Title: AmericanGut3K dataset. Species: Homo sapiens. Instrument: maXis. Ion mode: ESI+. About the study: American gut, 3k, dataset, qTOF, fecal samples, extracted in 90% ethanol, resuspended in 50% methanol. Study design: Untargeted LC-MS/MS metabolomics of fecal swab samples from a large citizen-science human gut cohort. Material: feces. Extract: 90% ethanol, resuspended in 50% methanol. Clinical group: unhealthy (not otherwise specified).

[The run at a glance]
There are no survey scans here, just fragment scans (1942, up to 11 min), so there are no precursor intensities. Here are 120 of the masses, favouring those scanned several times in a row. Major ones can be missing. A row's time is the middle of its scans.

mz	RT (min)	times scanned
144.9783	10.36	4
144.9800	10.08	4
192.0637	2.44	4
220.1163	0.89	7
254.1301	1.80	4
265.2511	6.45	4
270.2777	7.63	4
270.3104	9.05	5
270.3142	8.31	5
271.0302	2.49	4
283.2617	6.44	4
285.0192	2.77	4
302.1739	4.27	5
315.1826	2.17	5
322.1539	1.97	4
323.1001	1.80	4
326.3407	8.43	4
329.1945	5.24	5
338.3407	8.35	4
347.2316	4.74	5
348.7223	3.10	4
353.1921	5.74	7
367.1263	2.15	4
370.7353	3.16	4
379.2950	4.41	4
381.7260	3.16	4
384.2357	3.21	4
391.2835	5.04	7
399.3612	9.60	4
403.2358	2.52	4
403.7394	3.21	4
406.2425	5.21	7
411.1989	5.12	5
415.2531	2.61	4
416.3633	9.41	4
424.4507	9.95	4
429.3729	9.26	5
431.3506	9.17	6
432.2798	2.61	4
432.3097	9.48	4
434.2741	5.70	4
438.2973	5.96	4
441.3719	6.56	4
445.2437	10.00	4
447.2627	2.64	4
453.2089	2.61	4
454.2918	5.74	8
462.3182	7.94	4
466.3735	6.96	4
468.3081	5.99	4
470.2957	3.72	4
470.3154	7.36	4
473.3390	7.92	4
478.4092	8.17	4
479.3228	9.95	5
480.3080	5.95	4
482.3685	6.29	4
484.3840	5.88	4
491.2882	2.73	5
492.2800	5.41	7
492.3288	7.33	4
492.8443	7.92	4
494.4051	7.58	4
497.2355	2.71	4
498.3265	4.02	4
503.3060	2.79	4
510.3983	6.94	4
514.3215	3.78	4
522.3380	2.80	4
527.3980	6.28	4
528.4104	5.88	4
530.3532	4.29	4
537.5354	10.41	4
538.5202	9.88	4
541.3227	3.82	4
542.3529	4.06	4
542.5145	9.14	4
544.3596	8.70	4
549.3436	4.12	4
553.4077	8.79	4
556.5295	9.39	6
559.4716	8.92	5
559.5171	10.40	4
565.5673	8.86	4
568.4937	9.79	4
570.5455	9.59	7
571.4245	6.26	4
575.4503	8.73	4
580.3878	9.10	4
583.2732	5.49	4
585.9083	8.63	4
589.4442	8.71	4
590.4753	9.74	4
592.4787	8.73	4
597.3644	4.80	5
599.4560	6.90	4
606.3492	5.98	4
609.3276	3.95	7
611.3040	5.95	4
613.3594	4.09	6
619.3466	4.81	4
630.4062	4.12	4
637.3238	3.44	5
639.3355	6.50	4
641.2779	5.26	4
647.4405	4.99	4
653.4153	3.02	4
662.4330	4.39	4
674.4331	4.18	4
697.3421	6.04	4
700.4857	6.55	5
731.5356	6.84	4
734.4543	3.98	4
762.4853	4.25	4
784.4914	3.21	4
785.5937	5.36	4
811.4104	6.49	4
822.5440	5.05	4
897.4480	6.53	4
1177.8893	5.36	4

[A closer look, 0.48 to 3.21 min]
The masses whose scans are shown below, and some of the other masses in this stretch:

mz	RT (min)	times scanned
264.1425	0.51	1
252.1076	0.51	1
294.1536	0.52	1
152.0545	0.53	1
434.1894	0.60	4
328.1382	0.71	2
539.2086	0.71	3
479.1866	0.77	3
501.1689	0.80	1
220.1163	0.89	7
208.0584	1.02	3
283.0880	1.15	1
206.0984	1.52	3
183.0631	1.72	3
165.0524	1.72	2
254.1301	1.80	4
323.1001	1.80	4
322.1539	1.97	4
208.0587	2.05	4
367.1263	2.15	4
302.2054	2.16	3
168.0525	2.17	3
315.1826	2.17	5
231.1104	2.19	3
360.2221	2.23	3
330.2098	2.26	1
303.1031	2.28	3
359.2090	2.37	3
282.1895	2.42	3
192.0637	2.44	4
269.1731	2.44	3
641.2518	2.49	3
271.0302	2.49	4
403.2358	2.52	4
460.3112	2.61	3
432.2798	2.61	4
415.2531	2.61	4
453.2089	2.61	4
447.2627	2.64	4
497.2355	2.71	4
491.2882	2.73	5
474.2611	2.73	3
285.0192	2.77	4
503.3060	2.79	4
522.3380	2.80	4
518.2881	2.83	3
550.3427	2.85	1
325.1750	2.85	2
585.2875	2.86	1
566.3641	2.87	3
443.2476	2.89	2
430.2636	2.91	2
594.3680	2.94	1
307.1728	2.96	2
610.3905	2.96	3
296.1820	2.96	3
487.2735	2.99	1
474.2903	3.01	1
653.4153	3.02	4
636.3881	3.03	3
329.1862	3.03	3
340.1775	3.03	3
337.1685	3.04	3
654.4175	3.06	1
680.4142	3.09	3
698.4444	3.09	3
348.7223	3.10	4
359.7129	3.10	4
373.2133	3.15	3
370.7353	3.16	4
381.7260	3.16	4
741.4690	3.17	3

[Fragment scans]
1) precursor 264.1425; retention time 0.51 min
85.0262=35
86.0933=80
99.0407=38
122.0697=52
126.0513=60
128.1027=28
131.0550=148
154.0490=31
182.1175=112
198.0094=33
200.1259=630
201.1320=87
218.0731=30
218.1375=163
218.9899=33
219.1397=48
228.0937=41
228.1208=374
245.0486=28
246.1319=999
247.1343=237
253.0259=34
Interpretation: Composition C11H22NO6+; not identified further. This scan alone may not settle the call.

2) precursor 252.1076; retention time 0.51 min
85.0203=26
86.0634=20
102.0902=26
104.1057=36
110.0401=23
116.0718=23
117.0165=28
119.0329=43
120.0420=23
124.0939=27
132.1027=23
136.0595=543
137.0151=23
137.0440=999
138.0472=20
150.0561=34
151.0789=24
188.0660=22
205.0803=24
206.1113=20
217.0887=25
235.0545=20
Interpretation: Composition C10H14N5O3+; not identified further. This scan alone may not settle the call. Some main peaks are unassigned, so the spectrum may be mixed.

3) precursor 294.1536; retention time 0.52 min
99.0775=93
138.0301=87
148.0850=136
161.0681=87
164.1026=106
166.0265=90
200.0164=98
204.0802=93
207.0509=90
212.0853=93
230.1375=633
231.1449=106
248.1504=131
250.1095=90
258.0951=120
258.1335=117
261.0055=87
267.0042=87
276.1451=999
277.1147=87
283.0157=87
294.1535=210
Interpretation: Ion C12H24NO7+, likely [M+H]+ of C12H23NO7; structure open. This scan alone may not settle the call.
Peaks:
  230.1375 C11H20NO4+ (loss of CH2O2 + H2O)
  258.1335 C12H20NO5+ (loss of 2 H2O)
  276.1451 C12H22NO6+ (loss of H2O)
  294.1535 C12H24NO7+ (precursor)

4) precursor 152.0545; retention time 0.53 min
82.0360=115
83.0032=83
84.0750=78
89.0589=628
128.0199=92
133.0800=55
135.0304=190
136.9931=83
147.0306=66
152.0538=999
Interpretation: Composition C4H10NO5+; not identified further. This scan alone may not settle the call.

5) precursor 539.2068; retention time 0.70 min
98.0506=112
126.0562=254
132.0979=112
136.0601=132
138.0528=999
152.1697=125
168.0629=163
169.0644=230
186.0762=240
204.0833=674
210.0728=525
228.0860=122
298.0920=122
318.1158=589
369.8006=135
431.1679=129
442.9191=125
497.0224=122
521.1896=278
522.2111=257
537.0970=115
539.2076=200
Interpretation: [M+H]+ of C21H34N2O14; a weak lead is (NAG)(DAM)-None, CC(=O)NC1C(OC2C(COC(C)=O)OC(O)C(NC(C)=O)C2OC(C)C(=O)O)OC(CO)C(O)C1O or something close to it. Likely class: Organooxygen compounds.
Peaks:
  136.0601 C4H10NO4+
  169.0644 C12H9O+
  186.0762 C8H12NO4+
  228.0860 C10H14NO5+
  298.0920 C13H16NO7+
  431.1679 C18H27N2O10+
  539.2076 C21H35N2O14+ (precursor)
Structure candidates for C21H34N2O14 [M+H]+, most likely first:
  (NAG)(DAM)-None, CC(=O)NC1C(OC2C(COC(C)=O)OC(O)C(NC(C)=O)C2OC(C)C(=O)O)OC(CO)C(O)C1O: 35%
  (DAG)(NAM)-None, CC(=O)NC1C(OC2C(CO)OC(O)C(NC(C)=O)C2OC(C)C(=O)O)OC(COC(C)=O)C(O)C1O: 8%
  other: 57%

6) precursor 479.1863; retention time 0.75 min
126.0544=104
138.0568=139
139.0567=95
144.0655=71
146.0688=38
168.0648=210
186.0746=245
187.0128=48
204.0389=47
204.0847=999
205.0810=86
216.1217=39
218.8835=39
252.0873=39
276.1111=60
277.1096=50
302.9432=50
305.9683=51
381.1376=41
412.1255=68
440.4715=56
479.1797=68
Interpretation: Composition C19H31N2O12+; not identified further.

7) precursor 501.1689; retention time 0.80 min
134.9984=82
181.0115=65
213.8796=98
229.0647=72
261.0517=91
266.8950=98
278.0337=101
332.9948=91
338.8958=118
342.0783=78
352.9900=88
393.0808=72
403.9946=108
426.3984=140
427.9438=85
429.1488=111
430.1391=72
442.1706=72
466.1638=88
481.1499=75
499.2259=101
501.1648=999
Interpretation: Composition C19H30N2NaO12+; not identified further. Another ion of the same compound would help confirm this.

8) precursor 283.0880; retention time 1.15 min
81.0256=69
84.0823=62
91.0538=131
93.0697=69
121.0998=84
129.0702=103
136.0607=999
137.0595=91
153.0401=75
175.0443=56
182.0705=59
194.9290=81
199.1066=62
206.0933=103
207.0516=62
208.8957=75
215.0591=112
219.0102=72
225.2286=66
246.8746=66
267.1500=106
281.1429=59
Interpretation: Low-mass fragments fit 129.0702 C10H9+, 93.0697 C7H9+, 91.0538 C7H7+.

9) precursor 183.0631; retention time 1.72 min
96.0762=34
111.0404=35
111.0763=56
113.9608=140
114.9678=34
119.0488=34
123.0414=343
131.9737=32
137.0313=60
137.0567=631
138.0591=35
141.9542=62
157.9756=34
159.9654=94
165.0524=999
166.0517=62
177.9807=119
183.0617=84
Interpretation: Ion formula probably C7H12NaO4+. Another ion of the same compound would help confirm this.
Peaks:
  123.0414 C5H8NaO2+ (loss of C2H4O2)
  137.0567 C6H10NaO2+ (loss of CH2O2)
  165.0524 C7H10NaO3+ (loss of H2O)
  183.0617 C7H12NaO4+ (precursor)

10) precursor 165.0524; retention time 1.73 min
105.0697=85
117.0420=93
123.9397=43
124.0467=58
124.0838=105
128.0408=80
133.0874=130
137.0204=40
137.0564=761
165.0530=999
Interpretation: Ion C7H10NaO3+, likely [M+Na]+ of C7H10O3; structure open.
Peaks:
  137.0204 C5H6NaO3+ (loss of C2H4)
  137.0564 C6H10NaO2+ (loss of CO)
  165.0530 C7H10NaO3+ (precursor)
Structure candidates for C7H10O3 [M+Na]+, most likely first:
  5-Ethyl-3-hydroxy-4-methyl-2(5H)-furanone, (+)-, CCC1OC(=O)C(O)=C1C: 20%
  other: 80%

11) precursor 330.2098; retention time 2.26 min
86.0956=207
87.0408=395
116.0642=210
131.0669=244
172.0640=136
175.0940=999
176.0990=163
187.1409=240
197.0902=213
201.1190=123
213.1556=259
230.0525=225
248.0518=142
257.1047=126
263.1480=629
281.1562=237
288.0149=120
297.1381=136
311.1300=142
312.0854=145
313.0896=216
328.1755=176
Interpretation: Low-mass fragments fit 86.0956 C5H12N+.

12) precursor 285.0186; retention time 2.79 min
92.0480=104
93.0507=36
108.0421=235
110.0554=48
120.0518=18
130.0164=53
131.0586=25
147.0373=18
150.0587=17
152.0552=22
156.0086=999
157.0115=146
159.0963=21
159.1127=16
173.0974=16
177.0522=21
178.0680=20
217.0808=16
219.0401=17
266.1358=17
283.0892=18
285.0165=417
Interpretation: [M+H]+ of C10H9ClN4O2S; probably Sulfachloropyridazine, Nc1ccc(S(=O)(=O)Nc2ccc(Cl)nn2)cc1 or a near isomer. Likely class: Benzene and substituted derivatives. This scan alone may not settle the call.
Peaks:
  108.0421 C4H4N4+•
  130.0164 C4H5ClN3+

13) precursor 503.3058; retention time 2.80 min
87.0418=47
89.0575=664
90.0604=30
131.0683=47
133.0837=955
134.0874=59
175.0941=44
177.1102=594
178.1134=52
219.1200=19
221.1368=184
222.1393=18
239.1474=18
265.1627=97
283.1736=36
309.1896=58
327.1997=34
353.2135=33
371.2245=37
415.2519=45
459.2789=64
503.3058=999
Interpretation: Composition C22H47O12+; not identified further. This scan alone may not settle the call. Some main peaks are unassigned, so the spectrum may be mixed.

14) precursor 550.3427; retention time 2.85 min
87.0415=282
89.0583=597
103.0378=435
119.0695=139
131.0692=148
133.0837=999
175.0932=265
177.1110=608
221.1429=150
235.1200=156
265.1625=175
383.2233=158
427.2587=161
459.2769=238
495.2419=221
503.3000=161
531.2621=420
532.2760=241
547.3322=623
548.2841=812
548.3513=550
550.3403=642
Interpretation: Ion formula probably C23H52NO13+. This scan alone may not settle the call. Some main peaks are unassigned, so the spectrum may be mixed.

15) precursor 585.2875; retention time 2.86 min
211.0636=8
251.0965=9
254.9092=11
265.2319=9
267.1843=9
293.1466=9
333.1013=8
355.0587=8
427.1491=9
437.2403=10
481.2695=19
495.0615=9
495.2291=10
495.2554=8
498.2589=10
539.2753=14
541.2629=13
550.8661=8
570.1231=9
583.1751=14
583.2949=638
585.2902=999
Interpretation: Ion formula probably C24H50KO13+. This scan alone may not settle the call.

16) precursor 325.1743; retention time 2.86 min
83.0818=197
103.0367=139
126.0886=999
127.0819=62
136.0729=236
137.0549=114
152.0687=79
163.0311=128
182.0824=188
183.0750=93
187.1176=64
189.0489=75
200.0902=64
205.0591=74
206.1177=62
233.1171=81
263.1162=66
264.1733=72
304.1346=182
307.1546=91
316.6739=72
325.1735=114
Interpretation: Ion formula probably C16H25N2O5+. This scan alone may not settle the call. Some main peaks are unassigned, so the spectrum may be mixed.

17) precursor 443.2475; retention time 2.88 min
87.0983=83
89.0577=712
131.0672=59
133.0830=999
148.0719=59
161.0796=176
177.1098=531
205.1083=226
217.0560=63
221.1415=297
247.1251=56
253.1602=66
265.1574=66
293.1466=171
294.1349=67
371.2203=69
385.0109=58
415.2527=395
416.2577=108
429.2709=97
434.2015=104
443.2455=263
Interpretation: Ion formula probably C19H39O11+. This scan alone may not settle the call. Some main peaks are unassigned, so the spectrum may be mixed.

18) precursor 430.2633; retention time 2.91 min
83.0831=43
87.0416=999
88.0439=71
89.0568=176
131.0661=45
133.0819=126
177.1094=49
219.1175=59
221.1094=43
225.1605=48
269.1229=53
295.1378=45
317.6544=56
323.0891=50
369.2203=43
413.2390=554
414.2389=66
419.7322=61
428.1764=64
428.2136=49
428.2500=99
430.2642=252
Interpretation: Ion formula probably C18H40NO10+. Another ion of the same compound would help confirm this. Some main peaks are unassigned, so the spectrum may be mixed.

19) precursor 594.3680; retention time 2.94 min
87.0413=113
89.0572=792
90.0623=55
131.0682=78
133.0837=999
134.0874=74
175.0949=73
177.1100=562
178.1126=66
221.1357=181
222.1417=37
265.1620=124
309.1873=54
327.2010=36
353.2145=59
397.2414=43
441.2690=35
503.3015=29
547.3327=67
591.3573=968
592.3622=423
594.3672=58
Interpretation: Ion formula probably C25H56NO14+. This scan alone may not settle the call. Some main peaks are unassigned, so the spectrum may be mixed.

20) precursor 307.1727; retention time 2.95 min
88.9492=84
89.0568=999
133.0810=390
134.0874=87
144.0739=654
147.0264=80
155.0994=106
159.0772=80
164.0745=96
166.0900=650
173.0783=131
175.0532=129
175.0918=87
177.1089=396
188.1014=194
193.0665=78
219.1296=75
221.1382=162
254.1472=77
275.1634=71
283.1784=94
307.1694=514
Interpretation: Unassigned.

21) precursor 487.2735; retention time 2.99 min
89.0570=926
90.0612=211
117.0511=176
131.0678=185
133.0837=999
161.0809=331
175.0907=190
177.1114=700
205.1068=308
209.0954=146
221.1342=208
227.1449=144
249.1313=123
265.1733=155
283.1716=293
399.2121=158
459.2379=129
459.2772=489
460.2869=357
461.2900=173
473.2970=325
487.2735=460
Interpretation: Composition C21H43O12+; not identified further. This scan alone may not settle the call. Some main peaks are unassigned, so the spectrum may be mixed.

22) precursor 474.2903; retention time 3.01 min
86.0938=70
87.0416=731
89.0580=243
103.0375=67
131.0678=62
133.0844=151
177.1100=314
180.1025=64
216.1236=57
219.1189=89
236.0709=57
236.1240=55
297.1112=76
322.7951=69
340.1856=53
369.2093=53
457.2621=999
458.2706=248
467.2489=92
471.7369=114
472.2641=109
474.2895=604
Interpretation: Ion formula probably C20H44NO11+. Another ion of the same compound would help confirm this.

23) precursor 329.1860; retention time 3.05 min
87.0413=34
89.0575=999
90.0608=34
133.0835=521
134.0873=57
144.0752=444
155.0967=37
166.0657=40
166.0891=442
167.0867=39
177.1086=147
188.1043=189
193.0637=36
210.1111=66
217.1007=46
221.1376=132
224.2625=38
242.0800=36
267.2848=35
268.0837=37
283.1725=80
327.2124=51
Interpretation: Ion formula probably C19H25N2O3+. This scan alone may not settle the call. Some main peaks are unassigned, so the spectrum may be mixed.

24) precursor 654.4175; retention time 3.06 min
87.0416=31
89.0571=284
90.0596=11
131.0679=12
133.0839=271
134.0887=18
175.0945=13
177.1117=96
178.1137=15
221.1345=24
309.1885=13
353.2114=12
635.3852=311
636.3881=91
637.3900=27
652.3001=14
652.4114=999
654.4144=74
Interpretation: Tentatively HO-PEG14-OH, OCCOCCOCCOCCOCCOCCOCCOCCOCCOCCOCCOCCOCCOCCO (C28H58O15, [M+NH4]+). The selected precursor is its M+2 isotope peak.

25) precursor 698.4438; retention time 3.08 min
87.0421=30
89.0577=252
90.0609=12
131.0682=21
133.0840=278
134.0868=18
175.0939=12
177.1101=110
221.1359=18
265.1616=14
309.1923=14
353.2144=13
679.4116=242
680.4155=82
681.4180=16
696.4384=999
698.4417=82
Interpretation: [M+NH4]+ of C30H62O16, probably HO-PEG15-OH, OCCOCCOCCOCCOCCOCCOCCOCCOCCOCCOCCOCCOCCOCCOCCO. The selected precursor is its M+2 isotope peak.

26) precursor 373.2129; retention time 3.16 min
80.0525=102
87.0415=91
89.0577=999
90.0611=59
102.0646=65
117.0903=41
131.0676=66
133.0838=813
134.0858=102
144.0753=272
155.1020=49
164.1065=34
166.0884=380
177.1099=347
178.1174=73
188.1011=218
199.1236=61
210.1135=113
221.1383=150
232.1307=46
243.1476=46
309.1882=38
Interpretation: Probably not a sample metabolite as such: magnesium adduct ion, MgC11H33N4O8+.

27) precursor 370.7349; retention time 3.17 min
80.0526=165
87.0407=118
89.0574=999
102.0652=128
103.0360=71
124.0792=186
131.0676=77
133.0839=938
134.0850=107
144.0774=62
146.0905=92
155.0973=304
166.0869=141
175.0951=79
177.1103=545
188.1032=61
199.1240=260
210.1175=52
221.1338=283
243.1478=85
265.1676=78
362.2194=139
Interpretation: Low-mass fragments fit 166.0869 C9H12NO2+, 102.0652 C3H8N3O+.

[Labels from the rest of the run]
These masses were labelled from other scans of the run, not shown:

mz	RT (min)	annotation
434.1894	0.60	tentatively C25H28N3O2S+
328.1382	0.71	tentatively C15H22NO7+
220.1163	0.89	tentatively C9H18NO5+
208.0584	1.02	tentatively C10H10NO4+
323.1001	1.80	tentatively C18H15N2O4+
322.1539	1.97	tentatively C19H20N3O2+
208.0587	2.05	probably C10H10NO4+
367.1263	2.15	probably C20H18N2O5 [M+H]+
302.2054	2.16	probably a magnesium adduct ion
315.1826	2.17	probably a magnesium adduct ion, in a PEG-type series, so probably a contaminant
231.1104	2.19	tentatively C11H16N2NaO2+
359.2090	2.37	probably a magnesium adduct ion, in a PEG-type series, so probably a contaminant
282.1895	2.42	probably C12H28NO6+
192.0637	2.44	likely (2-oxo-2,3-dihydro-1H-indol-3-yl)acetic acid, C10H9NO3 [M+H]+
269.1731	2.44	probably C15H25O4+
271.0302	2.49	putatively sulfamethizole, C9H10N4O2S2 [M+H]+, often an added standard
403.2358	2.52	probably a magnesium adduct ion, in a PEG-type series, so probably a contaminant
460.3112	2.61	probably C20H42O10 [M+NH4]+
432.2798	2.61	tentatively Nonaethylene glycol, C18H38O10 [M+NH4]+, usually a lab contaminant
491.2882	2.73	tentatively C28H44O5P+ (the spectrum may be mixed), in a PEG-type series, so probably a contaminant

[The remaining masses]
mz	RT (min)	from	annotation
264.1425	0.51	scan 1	probably C11H22NO6+
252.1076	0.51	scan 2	probably C10H14N5O3+ (the spectrum may be mixed)
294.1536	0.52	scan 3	probably C12H23NO7 [M+H]+
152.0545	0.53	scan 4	probably C4H10NO5+
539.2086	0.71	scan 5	tentatively (NAG)(DAM)-None or an isomer, C21H34N2O14 [M+H]+
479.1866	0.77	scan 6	probably C19H31N2O12+
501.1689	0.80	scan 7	probably C19H30N2NaO12+
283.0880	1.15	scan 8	no label
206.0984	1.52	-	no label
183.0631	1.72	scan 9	tentatively C7H12NaO4+
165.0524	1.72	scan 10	probably C7H10O3 [M+Na]+
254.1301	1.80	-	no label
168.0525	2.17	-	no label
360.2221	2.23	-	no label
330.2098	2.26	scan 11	no label
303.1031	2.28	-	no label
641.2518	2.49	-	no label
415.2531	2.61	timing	probably [M+H]+ of the molecule that gives 432.2798 (tentatively Nonaethylene glycol), usually a lab contaminant
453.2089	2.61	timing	probably [M+K]+ of the molecule that gives 432.2798 (tentatively Nonaethylene glycol), usually a lab contaminant
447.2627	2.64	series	likely an ethoxylated polymer, in a series with steps of C2H4O
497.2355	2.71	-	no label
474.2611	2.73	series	likely an ethoxylated polymer, in a series with steps of C2H4O
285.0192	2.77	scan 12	likely Sulfachloropyridazine or an isomer, C10H9ClN4O2S [M+H]+, often an added standard
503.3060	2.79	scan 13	probably C22H47O12+ (the spectrum may be mixed)
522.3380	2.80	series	likely an ethoxylated polymer, in a series with steps of C2H4O
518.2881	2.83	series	likely an ethoxylated polymer, in a series with steps of C2H4O
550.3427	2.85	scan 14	tentatively C23H52NO13+ (the spectrum may be mixed)
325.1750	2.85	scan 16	tentatively C16H25N2O5+ (the spectrum may be mixed)
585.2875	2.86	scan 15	tentatively C24H50KO13+
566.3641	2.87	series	likely an ethoxylated polymer, in a series with steps of C2H4O
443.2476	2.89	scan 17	tentatively C19H39O11+ (the spectrum may be mixed), in a PEG-type series, so probably a contaminant
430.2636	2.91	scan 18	tentatively C18H40NO10+ (the spectrum may be mixed)
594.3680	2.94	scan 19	tentatively C25H56NO14+ (the spectrum may be mixed)
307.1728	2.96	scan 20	no label
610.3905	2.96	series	likely an ethoxylated polymer, in a series with steps of C2H4O
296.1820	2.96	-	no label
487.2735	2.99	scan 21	probably C21H43O12+ (the spectrum may be mixed), in a PEG-type series, so probably a contaminant
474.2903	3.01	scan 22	tentatively C20H44NO11+
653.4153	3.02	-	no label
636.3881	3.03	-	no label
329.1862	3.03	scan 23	tentatively C19H25N2O3+ (the spectrum may be mixed)
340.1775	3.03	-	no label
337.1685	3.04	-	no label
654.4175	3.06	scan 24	perhaps an isotope peak of C28H62NO15+, in a PEG-type series, so probably a contaminant
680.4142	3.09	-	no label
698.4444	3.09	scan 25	perhaps an isotope peak of C30H66NO16+, in a PEG-type series, so probably a contaminant
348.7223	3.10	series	likely an ethoxylated polymer, in a series with steps of C2H4O
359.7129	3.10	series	likely an ethoxylated polymer, in a series with steps of C2H4O
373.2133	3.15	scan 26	probably a magnesium adduct ion
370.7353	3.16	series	likely an ethoxylated polymer, in a series with steps of C2H4O
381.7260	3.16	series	likely an ethoxylated polymer, in a series with steps of C2H4O
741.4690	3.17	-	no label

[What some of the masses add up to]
- At 2.61 min, 3 masses probably come from one molecule, tentatively Nonaethylene glycol (C18H38O10), usually a lab contaminant: 432.2798 [M+NH4]+, 415.2531 [M+H]+ and 453.2089 [M+K]+.